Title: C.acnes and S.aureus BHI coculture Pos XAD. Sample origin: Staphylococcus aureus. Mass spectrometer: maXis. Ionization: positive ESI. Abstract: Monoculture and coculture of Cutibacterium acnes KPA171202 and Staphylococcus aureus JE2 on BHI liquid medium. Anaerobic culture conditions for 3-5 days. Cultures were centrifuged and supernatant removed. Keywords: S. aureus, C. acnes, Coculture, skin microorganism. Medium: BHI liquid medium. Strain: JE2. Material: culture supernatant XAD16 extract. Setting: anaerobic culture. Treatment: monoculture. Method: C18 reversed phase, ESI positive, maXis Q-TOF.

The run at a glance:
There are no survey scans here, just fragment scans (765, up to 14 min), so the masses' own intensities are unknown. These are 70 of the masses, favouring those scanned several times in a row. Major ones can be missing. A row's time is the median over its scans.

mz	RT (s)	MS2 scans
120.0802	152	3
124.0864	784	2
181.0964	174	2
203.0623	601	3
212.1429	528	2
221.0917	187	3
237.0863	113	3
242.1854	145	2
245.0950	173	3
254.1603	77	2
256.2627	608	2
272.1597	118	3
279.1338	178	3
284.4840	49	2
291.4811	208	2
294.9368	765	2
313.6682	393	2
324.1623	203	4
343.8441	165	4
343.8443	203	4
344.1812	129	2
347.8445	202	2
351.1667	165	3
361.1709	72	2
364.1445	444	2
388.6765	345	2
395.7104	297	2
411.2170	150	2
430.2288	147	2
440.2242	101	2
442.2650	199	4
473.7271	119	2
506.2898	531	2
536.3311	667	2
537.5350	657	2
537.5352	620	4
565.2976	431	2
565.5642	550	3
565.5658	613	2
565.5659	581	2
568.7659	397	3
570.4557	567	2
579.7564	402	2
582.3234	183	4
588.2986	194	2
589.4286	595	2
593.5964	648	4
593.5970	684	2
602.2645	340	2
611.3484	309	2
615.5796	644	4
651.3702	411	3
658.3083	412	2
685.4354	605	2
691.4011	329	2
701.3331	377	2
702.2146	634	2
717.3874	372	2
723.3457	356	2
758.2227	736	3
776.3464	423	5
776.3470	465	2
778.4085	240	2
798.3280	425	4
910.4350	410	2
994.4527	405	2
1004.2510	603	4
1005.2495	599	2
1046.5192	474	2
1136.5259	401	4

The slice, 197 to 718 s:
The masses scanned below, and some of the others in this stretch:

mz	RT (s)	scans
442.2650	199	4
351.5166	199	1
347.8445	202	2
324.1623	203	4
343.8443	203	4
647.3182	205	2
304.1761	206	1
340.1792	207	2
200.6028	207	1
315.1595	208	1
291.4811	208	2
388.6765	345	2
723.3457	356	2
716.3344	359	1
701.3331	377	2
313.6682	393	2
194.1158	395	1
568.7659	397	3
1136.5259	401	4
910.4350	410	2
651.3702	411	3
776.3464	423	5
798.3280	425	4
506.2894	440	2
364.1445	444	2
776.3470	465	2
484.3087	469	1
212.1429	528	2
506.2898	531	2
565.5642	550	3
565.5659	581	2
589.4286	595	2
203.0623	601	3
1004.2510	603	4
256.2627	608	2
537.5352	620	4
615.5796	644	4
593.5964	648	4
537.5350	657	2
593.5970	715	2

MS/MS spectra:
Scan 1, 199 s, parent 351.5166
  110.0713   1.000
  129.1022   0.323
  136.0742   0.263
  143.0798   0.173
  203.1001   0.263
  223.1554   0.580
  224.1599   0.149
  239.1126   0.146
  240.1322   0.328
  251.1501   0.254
Small ions: 129.1022 C6H13N2O+. Formula: undetermined. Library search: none.

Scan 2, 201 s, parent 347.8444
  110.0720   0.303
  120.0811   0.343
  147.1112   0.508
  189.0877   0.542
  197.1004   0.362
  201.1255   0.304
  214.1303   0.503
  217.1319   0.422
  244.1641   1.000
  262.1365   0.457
Formula: undetermined. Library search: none.

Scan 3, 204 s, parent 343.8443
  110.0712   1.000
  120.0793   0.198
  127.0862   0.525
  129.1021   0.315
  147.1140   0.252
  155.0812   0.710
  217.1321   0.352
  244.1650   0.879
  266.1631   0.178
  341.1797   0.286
Small ions: 129.1021 C6H13N2O+, 127.0862 C6H11N2O+. Formula: undetermined. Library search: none.

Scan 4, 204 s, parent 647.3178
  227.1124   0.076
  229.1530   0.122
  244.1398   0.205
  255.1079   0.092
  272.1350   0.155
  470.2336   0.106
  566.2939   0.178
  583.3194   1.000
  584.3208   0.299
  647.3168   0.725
Tentative composition C26H47N8O9S+.

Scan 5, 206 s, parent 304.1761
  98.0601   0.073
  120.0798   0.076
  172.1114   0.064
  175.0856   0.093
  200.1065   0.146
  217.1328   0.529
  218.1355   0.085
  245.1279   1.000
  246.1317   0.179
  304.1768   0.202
[M+H]+ of C15H21N5O2; probably N=C(N)NCCCC1NC(=O)C(Cc2ccccc2)NC1=O or a near isomer. Estimated probability 0.75. Class: Carboxylic acids and derivatives.
Fragment ions:
- 98.0601 C5H8NO+
- 120.0798 C8H10N+
- 172.1114 C12H14N+
- 175.0856 C10H11N2O+
- 200.1065 C13H14NO+
- 217.1328 C13H17N2O+
- 245.1279 C14H17N2O2+
- 304.1768 precursor

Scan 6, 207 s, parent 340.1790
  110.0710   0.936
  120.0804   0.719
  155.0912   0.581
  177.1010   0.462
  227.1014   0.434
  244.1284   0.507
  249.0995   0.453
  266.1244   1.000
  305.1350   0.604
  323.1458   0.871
Small ions: 120.0804 C8H10N+, 110.0710 C5H8N3+. Formula: undetermined. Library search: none.

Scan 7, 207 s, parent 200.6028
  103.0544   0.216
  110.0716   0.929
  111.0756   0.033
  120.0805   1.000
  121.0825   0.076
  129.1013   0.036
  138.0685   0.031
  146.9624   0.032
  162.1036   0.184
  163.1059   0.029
Formula: undetermined. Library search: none.

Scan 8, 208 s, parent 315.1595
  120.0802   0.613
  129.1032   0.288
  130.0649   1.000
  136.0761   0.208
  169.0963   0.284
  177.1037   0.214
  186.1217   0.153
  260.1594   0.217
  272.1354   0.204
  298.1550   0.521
Small ions: 130.0649 C9H8N+, 120.0802 C8H10N+. Formula: undetermined. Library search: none.

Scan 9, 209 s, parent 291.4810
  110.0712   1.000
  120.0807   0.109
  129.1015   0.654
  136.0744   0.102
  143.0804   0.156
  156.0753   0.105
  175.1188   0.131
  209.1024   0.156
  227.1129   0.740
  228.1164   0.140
Formula: undetermined. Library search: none.

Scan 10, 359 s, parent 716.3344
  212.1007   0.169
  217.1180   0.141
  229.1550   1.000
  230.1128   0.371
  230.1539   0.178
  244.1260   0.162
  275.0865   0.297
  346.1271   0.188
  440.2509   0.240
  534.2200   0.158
Formula candidates: C34H51N3NaO12+, score 0.39. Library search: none.

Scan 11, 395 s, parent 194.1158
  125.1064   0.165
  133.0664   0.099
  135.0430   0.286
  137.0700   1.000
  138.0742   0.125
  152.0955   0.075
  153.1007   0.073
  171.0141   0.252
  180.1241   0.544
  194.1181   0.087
Neutral losses: C3H9N to 135.0430. Small ions: 125.1064 C7H13N2+. Formula: undetermined. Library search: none.

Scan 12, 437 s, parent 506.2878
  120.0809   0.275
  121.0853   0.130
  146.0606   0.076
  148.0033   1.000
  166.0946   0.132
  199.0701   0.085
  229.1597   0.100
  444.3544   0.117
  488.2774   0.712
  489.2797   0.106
Tentative composition C26H45NNaO5S+. Estimated probability 0.68.
Fragment ions:
- 120.0809 C8H10N+
- 148.0033 C2H7NNaO3S+
- 488.2774 C26H43NNaO4S+
Chance of each structure for C26H45NO5S [M+Na]+:
- Taurolithocholic acid, CC(CCC(=O)NCCS(=O)(=O)O)C1CCC2C3CCC4CC(O)CCC4(C)C3CCC12C: 0.11
- not listed: 0.89

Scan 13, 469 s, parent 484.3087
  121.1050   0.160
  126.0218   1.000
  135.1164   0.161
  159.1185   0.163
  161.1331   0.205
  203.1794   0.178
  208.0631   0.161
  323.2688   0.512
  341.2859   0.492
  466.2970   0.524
Tentative composition C26H46NO5S+. Another ion of the same compound would help confirm this. Estimated probability 0.81.
Fragment ions:
- 126.0218 C2H8NO3S+
- 135.1164 C10H15+
- 203.1794 C15H23+
- 208.0631 C7H14NO4S+
- 341.2859 C21H41OS+
- 466.2970 C26H44NO4S+

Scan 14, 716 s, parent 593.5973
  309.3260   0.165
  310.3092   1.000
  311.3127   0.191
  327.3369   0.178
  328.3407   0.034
Tentatively CCCCCCCCCCCCCCCCCC(=O)NCCNC(=O)CCCCCCCCCCCCCCCCC or a related isomer (C38H76N2O2, [M+H]+). Estimated probability 0.52. Class: Fatty Acyls.
Fragment ions:
- 309.3260 C20H41N2+
- 310.3092 C20H40NO+
- 327.3369 C20H43N2O+
Chance of each structure for C38H76N2O2 [M+H]+:
- CCCCCCCCCCCCCCCCCC(=O)NCCNC(=O)CCCCCCCCCCCCCCCCC: 0.44
- not listed: 0.56

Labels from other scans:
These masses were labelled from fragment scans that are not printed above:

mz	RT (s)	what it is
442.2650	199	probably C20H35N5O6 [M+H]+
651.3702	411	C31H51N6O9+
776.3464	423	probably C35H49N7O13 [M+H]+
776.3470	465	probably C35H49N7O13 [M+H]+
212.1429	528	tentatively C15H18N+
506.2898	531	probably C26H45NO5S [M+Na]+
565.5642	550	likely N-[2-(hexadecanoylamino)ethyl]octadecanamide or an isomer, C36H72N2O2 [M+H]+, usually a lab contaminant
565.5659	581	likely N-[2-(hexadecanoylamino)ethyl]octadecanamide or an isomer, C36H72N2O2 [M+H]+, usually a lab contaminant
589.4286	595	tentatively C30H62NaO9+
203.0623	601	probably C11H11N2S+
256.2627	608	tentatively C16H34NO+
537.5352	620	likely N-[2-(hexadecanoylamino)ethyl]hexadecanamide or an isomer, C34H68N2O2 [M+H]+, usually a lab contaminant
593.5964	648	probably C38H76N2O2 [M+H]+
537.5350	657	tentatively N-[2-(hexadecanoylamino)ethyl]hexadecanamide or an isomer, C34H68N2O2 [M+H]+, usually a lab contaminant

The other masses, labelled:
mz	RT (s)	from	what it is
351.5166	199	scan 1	unassigned
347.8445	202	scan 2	unassigned
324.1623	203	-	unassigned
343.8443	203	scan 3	unassigned
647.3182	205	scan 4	tentatively C26H47N8O9S+
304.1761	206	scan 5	likely N=C(N)NCCCC1NC(=O)C(Cc2ccccc2)NC1=O or an isomer, C15H21N5O2 [M+H]+
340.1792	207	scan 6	unassigned
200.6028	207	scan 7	unassigned
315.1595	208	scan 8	unassigned
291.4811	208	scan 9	unassigned
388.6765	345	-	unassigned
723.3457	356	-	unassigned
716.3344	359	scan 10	unassigned
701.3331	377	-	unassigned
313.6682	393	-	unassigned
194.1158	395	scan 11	unassigned
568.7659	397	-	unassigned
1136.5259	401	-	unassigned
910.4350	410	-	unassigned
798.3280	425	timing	probably [M+Na]+ of the molecule that gives 776.3464 (C35H49N7O13)
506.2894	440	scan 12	tentatively C26H45NNaO5S+
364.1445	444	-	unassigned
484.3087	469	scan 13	tentatively C26H46NO5S+
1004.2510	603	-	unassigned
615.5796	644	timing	probably [M+Na]+ of the molecule that gives 593.5964 (C38H76N2O2)
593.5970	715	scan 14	tentatively CCCCCCCCCCCCCCCCCC(=O)NCCNC(=O)CCCCCCCCCCCCCCCCC or an isomer, C38H76N2O2 [M+H]+, usually a lab contaminant

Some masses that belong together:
- At 423 s, 2 masses probably come from one molecule, C35H49N7O13: 776.3464 [M+H]+ and 798.3280 [M+Na]+.
- At 648 s, 2 masses probably come from one molecule, C38H76N2O2: 593.5964 [M+H]+ and 615.5796 [M+Na]+.